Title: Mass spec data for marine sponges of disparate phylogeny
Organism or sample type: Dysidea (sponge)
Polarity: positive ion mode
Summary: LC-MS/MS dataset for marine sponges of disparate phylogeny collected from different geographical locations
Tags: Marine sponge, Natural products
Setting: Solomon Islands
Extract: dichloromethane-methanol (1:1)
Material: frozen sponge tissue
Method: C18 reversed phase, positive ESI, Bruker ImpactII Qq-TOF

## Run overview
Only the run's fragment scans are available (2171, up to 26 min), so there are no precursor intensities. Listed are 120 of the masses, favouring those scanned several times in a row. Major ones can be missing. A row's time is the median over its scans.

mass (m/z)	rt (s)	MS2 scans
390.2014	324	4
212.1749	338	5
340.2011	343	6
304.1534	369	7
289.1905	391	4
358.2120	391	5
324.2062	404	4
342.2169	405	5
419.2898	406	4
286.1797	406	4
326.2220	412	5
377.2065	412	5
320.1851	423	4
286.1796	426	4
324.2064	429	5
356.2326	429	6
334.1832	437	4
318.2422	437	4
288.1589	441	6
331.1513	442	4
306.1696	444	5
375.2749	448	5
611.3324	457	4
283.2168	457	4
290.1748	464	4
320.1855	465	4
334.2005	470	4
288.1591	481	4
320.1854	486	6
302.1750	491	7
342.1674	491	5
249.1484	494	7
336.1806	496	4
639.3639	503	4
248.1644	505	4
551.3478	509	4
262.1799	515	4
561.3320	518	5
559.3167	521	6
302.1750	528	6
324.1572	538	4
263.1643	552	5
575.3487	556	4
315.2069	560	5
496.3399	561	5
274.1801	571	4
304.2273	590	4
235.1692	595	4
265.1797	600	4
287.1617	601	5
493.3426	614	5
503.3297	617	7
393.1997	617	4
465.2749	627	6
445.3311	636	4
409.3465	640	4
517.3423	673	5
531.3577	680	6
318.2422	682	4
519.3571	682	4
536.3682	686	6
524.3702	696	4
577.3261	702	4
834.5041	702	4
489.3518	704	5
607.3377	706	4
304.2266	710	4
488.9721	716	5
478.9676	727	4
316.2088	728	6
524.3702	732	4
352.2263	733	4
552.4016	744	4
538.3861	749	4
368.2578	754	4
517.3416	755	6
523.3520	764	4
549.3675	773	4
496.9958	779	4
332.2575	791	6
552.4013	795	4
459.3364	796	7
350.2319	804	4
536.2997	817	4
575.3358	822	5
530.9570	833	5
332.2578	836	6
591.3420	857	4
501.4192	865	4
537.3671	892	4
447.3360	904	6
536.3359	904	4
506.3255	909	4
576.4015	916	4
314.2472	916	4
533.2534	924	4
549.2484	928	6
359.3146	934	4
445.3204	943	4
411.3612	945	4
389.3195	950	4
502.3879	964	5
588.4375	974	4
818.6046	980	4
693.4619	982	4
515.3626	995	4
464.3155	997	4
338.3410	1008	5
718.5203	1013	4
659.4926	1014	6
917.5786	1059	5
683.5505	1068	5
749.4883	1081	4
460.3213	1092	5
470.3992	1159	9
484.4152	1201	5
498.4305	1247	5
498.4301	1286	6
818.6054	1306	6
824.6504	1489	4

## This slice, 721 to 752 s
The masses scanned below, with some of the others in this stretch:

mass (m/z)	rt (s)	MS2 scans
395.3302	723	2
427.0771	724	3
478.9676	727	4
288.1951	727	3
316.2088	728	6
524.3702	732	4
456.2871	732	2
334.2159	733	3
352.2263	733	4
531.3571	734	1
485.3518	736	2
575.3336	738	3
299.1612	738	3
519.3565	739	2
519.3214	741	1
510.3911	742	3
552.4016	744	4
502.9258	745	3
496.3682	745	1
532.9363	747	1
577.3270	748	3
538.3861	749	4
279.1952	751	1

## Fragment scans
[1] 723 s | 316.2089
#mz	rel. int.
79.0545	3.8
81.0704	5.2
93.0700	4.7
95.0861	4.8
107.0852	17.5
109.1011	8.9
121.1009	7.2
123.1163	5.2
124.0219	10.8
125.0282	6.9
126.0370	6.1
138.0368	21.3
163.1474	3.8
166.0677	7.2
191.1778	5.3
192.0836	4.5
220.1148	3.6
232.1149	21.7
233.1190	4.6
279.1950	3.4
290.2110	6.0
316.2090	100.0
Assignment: Tentative composition C20H30NS+.
Annotated peaks:
- 316.2090 C20H30NS+ precursor
- 232.1149 C14H18NS+ (C6H12 lost)
- 220.1148 C13H18NS+ (C7H12 lost)
- 192.0836 C11H14NS+ (C9H16 lost)
- 166.0677 C9H12NS+ (C11H18 lost)
- 163.1474 C12H19+ (C8H11NS lost)
- 138.0368 C7H8NS+ (C13H22 lost)
- 126.0370 C6H8NS+ (C14H22 lost)
- 124.0219 C6H6NS+ (C14H24 lost)
- 123.1163 C9H15+ (C11H15NS lost)
- 109.1011 C8H13+
- 107.0852 C8H11+
- 95.0861 C7H11+
- 93.0700 C7H9+
- 81.0704 C6H9+
- 79.0545 C6H7+

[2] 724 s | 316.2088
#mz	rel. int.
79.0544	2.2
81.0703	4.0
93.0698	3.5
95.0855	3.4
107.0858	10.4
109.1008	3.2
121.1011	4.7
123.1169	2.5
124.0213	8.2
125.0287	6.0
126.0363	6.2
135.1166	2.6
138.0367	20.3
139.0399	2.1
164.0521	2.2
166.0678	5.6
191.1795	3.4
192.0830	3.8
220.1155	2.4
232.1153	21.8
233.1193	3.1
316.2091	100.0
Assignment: Tentative composition C20H30NS+.
Annotated peaks:
- 316.2091 C20H30NS+ precursor
- 232.1153 C14H18NS+ (C6H12 lost)
- 220.1155 C13H18NS+ (C7H12 lost)
- 191.1795 C14H23+ (C6H7NS lost)
- 166.0678 C9H12NS+ (C11H18 lost)
- 164.0521 C9H10NS+ (C11H20 lost)
- 138.0367 C7H8NS+ (C13H22 lost)
- 126.0363 C6H8NS+ (C14H22 lost)
- 125.0287 C6H7NS+•
- 124.0213 C6H6NS+ (C14H24 lost)
- 123.1169 C9H15+ (C11H15NS lost)
- 109.1008 C8H13+
- 107.0858 C8H11+
- 95.0855 C7H11+
- 93.0698 C7H9+
- 81.0703 C6H9+
- 79.0544 C6H7+

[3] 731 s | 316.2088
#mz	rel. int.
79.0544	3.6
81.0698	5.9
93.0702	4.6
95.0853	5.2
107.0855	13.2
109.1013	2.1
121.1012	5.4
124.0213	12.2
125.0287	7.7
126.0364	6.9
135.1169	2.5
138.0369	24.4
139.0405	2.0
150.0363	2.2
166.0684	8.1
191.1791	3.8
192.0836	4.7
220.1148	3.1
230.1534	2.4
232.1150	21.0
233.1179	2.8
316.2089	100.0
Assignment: Tentative composition C20H30NS+.
Annotated peaks:
- 316.2089 C20H30NS+ precursor
- 232.1150 C14H18NS+ (C6H12 lost)
- 220.1148 C13H18NS+ (C7H12 lost)
- 192.0836 C11H14NS+ (C9H16 lost)
- 191.1791 C14H23+ (C6H7NS lost)
- 166.0684 C9H12NS+ (C11H18 lost)
- 150.0363 C8H8NS+ (C12H22 lost)
- 138.0369 C7H8NS+ (C13H22 lost)
- 126.0364 C6H8NS+ (C14H22 lost)
- 125.0287 C6H7NS+•
- 124.0213 C6H6NS+ (C14H24 lost)
- 109.1013 C8H13+
- 107.0855 C8H11+
- 95.0853 C7H11+
- 93.0702 C7H9+
- 81.0698 C6H9+
- 79.0544 C6H7+

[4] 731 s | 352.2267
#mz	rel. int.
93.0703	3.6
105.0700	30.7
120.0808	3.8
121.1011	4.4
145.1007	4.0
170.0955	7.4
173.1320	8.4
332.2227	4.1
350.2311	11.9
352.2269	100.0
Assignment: Ion C23H30NO2+, likely [M+H]+ of C23H29NO2; structure open.
Annotated peaks:
- 352.2269 C23H30NO2+ precursor
- 173.1320 C13H17+ (C10H13NO2 lost)
- 170.0955 C12H12N+ (C11H18O2 lost)
- 145.1007 C11H13+
- 120.0808 C8H10N+
- 105.0700 C8H9+
- 93.0703 C7H9+

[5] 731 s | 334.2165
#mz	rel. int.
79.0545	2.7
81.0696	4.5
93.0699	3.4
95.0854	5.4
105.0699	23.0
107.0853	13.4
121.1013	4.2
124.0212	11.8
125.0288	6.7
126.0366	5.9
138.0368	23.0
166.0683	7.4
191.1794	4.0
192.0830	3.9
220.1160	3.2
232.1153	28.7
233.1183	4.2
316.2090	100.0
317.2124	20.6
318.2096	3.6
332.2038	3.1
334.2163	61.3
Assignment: Elutes with scan 4, and the two masses fit one molecule, C23H29NO2, as [M+H]+ there and [M+H-H2O]+ here. So this ion is probably C23H28NO+.

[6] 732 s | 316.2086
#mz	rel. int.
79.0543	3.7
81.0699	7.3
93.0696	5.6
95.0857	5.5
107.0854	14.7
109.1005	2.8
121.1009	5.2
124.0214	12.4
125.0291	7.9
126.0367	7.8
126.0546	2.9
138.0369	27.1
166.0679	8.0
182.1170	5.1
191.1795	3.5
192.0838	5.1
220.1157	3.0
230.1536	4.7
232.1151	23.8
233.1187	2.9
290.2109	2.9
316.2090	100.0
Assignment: Tentative composition C20H30NS+.
Annotated peaks:
- 316.2090 C20H30NS+ precursor
- 232.1151 C14H18NS+ (C6H12 lost)
- 220.1157 C13H18NS+ (C7H12 lost)
- 192.0838 C11H14NS+ (C9H16 lost)
- 191.1795 C14H23+ (C6H7NS lost)
- 166.0679 C9H12NS+ (C11H18 lost)
- 138.0369 C7H8NS+ (C13H22 lost)
- 126.0367 C6H8NS+ (C14H22 lost)
- 125.0291 C6H7NS+•
- 124.0214 C6H6NS+ (C14H24 lost)
- 109.1005 C8H13+
- 107.0854 C8H11+
- 95.0857 C7H11+
- 93.0696 C7H9+
- 81.0699 C6H9+
- 79.0543 C6H7+

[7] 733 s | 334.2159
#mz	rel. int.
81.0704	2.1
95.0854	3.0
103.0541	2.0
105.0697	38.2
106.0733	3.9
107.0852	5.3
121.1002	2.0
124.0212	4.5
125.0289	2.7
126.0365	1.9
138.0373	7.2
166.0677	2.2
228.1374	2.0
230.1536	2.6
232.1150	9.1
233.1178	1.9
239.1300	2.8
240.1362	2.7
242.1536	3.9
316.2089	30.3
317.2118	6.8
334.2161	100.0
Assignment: Appears at about the same time as scan 4, and the two masses fit one molecule, C23H29NO2, as [M+H]+ there and [M+H-H2O]+ here. The ion is then C23H28NO+.

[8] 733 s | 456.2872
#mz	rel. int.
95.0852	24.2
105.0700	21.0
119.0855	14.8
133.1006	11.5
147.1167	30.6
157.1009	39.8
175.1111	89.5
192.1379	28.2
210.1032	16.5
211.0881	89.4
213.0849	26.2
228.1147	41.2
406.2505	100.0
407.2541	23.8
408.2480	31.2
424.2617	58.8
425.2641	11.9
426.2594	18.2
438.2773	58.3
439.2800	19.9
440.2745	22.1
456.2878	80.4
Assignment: Tentative composition C25H43ClNO4+.
Annotated peaks:
- 456.2878 C25H43ClNO4+ precursor
- 438.2773 C25H41ClNO3+ (H2O lost)
- 424.2617 C24H39ClNO3+ (CH4O lost)
- 406.2505 C24H37ClNO2+
- 228.1147 C12H19ClNO+
- 211.0881 C12H16ClO+
- 210.1032 C15H14O+•
- 192.1379 C12H18NO+
- 175.1111 C12H15O+
- 157.1009 C12H13+
- 147.1167 C11H15+
- 133.1006 C10H13+
- 119.0855 C9H11+
- 105.0700 C8H9+
- 95.0852 C7H11+

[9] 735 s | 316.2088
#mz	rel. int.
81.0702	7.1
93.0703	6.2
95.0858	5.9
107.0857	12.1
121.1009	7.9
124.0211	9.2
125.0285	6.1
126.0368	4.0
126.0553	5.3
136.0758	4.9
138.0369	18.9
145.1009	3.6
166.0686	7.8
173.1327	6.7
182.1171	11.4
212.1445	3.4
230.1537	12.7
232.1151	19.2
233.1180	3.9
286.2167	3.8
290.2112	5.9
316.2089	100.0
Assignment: Tentative composition C20H30NS+.
Annotated peaks:
- 316.2089 C20H30NS+ precursor
- 232.1151 C14H18NS+ (C6H12 lost)
- 173.1327 C13H17+ (C7H13NS lost)
- 166.0686 C9H12NS+ (C11H18 lost)
- 145.1009 C11H13+ (C9H17NS lost)
- 138.0369 C7H8NS+ (C13H22 lost)
- 126.0368 C6H8NS+ (C14H22 lost)
- 125.0285 C6H7NS+•
- 124.0211 C6H6NS+ (C14H24 lost)
- 107.0857 C8H11+
- 95.0858 C7H11+
- 93.0703 C7H9+
- 81.0702 C6H9+

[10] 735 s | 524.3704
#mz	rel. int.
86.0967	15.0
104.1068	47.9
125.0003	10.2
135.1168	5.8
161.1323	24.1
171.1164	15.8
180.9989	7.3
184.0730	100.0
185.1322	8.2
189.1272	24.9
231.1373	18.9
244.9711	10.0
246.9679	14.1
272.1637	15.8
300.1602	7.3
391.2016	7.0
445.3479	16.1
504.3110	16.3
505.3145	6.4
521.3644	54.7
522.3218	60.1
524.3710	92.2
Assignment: Fragments are those of a lysophosphatidylcholine. Mass fits LPC 18:0, C26H54NO7P, as [M+H]+.
Annotated peaks:
- 524.3710 C26H55NO7P+ precursor
- 272.1637 C17H22NO2+
- 231.1373 C15H19O2+
- 189.1272 C13H17O+
- 185.1322 C14H17+
- 184.0730 C5H15NO4P+
- 171.1164 C13H15+
- 161.1323 C12H17+
- 125.0003 C2H6O4P+
- 104.1068 C5H14NO+
- 86.0967 C5H12N+

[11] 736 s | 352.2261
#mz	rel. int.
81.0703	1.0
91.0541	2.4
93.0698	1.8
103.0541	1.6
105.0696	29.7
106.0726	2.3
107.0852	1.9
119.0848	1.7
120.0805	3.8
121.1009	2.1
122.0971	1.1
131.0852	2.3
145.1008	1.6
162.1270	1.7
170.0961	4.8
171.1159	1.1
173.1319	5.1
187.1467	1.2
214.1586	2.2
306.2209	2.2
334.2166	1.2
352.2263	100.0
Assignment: Ion C23H30NO2+, likely [M+H]+ of C23H29NO2; structure open.
Annotated peaks:
- 352.2263 C23H30NO2+ precursor
- 306.2209 C22H28N+ (CH2O2 lost)
- 214.1586 C15H20N+ (C8H10O2 lost)
- 173.1319 C13H17+ (C10H13NO2 lost)
- 170.0961 C12H12N+ (C11H18O2 lost)
- 162.1270 C11H16N+ (C12H14O2 lost)
- 145.1008 C11H13+
- 131.0852 C10H11+
- 120.0805 C8H10N+
- 119.0848 C9H11+
- 107.0852 C8H11+
- 105.0696 C8H9+
- 103.0541 C8H7+
- 93.0698 C7H9+
- 91.0541 C7H7+

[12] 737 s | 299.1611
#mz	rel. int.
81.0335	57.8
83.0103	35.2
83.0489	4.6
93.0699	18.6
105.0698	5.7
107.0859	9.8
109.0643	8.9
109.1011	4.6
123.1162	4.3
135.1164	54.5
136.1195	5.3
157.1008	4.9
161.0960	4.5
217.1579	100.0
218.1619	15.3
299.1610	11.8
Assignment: Ion C17H24NaO3+, likely [M+Na]+ of C17H24O3; structure open.
Annotated peaks:
- 299.1610 C17H24NaO3+ precursor
- 217.1579 C15H21O+ (C2H3NaO2 lost)
- 161.0960 C11H13O+ (C6H11NaO2 lost)
- 157.1008 C12H13+ (C5H11NaO3 lost)
- 123.1162 C9H15+ (C8H9NaO3 lost)
- 109.1011 C8H13+ (C9H11NaO3 lost)
- 109.0643 C7H9O+ (C10H15NaO2 lost)
- 107.0859 C8H11+ (C9H13NaO3 lost)
- 105.0698 C8H9+ (C9H15NaO3 lost)
- 93.0699 C7H9+
- 83.0489 C5H7O+
- 83.0103 C2H4NaO2+
- 81.0335 C5H5O+

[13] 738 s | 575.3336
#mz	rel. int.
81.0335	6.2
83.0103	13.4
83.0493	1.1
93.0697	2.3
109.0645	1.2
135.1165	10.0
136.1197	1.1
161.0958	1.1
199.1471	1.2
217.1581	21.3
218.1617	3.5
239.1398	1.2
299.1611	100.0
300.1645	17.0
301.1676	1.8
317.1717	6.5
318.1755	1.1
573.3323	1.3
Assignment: Appears at about the same time as scan 12, and together they fit one molecule, C17H24O3, as [M+Na]+ there and [2M+Na]+ here. The ion is then C34H48NaO6+.
Annotated peaks:
- 317.1717 C17H26NaO4+
- 299.1611 C17H24NaO3+
- 217.1581 C15H21O+
- 83.0103 C2H4NaO2+
- 81.0335 C5H5O+

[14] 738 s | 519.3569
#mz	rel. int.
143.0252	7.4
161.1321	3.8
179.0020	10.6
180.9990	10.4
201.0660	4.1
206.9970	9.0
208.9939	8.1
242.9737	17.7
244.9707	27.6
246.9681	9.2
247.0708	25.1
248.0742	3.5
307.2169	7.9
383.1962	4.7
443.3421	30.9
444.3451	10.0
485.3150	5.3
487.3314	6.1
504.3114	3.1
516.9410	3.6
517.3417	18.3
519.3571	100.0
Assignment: Precursor loses CH4O to 487.3314. Fragments with one fitting formula: 161.1321 C12H17+. Formula: undetermined. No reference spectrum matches.

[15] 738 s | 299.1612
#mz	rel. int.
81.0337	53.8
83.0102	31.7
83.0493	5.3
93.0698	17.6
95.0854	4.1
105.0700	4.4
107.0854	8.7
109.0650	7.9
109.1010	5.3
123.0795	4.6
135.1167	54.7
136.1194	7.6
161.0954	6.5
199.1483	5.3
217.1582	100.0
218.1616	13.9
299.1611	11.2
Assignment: Ion C17H24NaO3+, likely [M+Na]+ of C17H24O3; structure open.
Annotated peaks:
- 299.1611 C17H24NaO3+ precursor
- 217.1582 C15H21O+ (C2H3NaO2 lost)
- 199.1483 C15H19+ (C2H5NaO3 lost)
- 161.0954 C11H13O+ (C6H11NaO2 lost)
- 123.0795 C8H11O+ (C9H13NaO2 lost)
- 109.1010 C8H13+ (C9H11NaO3 lost)
- 109.0650 C7H9O+ (C10H15NaO2 lost)
- 107.0854 C8H11+ (C9H13NaO3 lost)
- 105.0700 C8H9+ (C9H15NaO3 lost)
- 95.0854 C7H11+
- 93.0698 C7H9+
- 83.0493 C5H7O+
- 83.0102 C2H4NaO2+
- 81.0337 C5H5O+

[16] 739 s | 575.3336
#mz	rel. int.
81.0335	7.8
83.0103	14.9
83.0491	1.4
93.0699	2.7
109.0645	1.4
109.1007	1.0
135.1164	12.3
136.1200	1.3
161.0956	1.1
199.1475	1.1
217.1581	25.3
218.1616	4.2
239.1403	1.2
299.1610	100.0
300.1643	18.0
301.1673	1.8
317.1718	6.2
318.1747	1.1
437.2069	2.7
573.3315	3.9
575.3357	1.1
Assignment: Comes out with scan 12, and together they fit one molecule, C17H24O3, as [M+Na]+ there and [2M+Na]+ here. That would make the ion C34H48NaO6+.
Annotated peaks:
- 317.1718 C17H26NaO4+
- 299.1610 C17H24NaO3+
- 217.1581 C15H21O+
- 83.0103 C2H4NaO2+
- 81.0335 C5H5O+

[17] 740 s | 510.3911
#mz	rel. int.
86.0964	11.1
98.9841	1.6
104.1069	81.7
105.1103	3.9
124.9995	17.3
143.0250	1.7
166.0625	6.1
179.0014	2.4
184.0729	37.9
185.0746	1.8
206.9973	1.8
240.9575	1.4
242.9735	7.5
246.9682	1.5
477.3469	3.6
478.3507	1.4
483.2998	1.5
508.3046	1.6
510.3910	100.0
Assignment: LPC O-18:0, C26H56NO6P, [M+H]+ (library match).
Annotated peaks:
- 510.3910 C26H57NO6P+ precursor
- 184.0729 C5H15NO4P+
- 166.0625 C5H13NO3P+
- 124.9995 C2H6O4P+
- 104.1069 C5H14NO+
- 98.9841 H4O4P+
- 86.0964 C5H12N+

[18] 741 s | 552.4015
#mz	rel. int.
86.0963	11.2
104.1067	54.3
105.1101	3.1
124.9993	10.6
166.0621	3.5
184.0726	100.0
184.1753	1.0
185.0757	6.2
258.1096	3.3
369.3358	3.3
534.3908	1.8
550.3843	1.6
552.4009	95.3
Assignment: Lipid: LPC 20:0 (C28H58NO7P, [M+H]+). The spectrum gives chain length, not branching or attachment site.
Annotated peaks:
- 552.4009 C28H59NO7P+ precursor
- 184.0726 C5H15NO4P+
- 124.9993 C2H6O4P+
- 104.1067 C5H14NO+
- 86.0963 C5H12N+

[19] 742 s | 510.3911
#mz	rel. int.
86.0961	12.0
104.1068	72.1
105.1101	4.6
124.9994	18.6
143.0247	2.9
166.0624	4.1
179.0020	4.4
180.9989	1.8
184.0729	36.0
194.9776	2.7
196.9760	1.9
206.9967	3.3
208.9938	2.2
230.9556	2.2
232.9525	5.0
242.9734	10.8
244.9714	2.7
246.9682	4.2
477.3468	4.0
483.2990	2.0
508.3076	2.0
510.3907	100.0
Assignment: Ion C26H57NO6P+, likely [M+H]+ of C26H56NO6P; structure open. Likely class: Glycerophospholipids. This scan alone may not settle the call.
Annotated peaks:
- 510.3907 C26H57NO6P+ precursor
- 184.0729 C5H15NO4P+
- 166.0624 C5H13NO3P+
- 124.9994 C2H6O4P+
- 104.1068 C5H14NO+
- 86.0961 C5H12N+

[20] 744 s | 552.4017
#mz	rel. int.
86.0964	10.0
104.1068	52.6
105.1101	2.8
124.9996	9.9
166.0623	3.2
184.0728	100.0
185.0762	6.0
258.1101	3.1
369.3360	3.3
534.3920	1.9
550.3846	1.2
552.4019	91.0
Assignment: Fragments are those of a lysophosphatidylcholine. Mass fits LPC 20:0, C28H58NO7P, as [M+H]+.
Annotated peaks:
- 552.4019 C28H59NO7P+ precursor
- 184.0728 C5H15NO4P+
- 124.9996 C2H6O4P+
- 104.1068 C5H14NO+
- 86.0964 C5H12N+

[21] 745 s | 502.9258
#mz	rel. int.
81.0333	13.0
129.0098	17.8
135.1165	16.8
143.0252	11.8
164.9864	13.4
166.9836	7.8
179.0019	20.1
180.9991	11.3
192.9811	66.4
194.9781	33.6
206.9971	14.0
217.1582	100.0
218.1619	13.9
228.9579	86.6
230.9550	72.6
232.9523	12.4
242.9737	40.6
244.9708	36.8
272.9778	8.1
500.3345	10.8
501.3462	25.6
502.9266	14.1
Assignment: Fragments with one fitting formula: 81.0333 C5H5O+. Formula: undetermined. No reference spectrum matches.

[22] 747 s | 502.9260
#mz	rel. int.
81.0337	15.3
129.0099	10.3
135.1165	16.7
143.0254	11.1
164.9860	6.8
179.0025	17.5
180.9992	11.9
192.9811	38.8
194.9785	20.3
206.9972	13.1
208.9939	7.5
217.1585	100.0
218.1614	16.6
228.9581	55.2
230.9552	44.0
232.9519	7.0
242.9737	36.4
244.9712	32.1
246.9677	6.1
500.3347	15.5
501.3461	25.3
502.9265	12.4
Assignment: Fragments with one fitting formula: 81.0337 C5H5O+. Formula: undetermined. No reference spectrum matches.

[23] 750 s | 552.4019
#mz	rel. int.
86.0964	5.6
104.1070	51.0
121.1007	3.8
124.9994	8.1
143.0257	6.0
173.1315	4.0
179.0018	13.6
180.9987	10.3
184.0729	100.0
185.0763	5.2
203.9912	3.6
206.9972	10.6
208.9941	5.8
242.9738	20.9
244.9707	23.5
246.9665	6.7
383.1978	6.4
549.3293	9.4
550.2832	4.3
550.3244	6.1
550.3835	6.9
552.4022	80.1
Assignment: LPC 20:0, C28H58NO7P, [M+H]+; lysophosphatidylcholine by its class-specific fragments. Branching and the place of the chain on the backbone are not determined.
Annotated peaks:
- 552.4022 C28H59NO7P+ precursor
- 184.0729 C5H15NO4P+
- 173.1315 C13H17+
- 124.9994 C2H6O4P+
- 104.1070 C5H14NO+
- 86.0964 C5H12N+

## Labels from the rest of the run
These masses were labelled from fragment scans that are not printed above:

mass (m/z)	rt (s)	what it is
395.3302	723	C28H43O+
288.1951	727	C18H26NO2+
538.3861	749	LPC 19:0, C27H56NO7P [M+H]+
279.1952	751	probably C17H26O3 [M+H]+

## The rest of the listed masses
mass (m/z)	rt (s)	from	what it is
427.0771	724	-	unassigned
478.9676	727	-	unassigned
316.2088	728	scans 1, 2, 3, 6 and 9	tentatively C20H30NS+
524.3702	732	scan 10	LPC 18:0, C26H54NO7P [M+H]+
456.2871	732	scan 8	tentatively C25H43ClNO4+
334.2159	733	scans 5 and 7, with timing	probably [M+H-H2O]+ of the molecule that gives 352.2263 (C23H29NO2)
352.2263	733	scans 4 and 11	probably C23H29NO2 [M+H]+
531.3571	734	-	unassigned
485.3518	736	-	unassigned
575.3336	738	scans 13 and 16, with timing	probably [2M+Na]+ of the molecule that gives 299.1612 (C17H24O3)
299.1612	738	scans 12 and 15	probably C17H24O3 [M+Na]+
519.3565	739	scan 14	unassigned
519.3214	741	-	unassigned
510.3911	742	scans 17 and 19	putatively LPC O-18:0, C26H56NO6P [M+H]+
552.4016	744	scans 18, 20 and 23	LPC 20:0, C28H58NO7P [M+H]+
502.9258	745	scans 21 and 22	unassigned
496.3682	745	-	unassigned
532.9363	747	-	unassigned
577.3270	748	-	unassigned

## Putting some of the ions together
- At 733 s, 2 masses probably come from one molecule, C23H29NO2: 352.2263 [M+H]+ and 334.2159 [M+H-H2O]+.
- At 738 s, 2 masses probably come from one molecule, C17H24O3: 299.1612 [M+Na]+ and 575.3336 [2M+Na]+.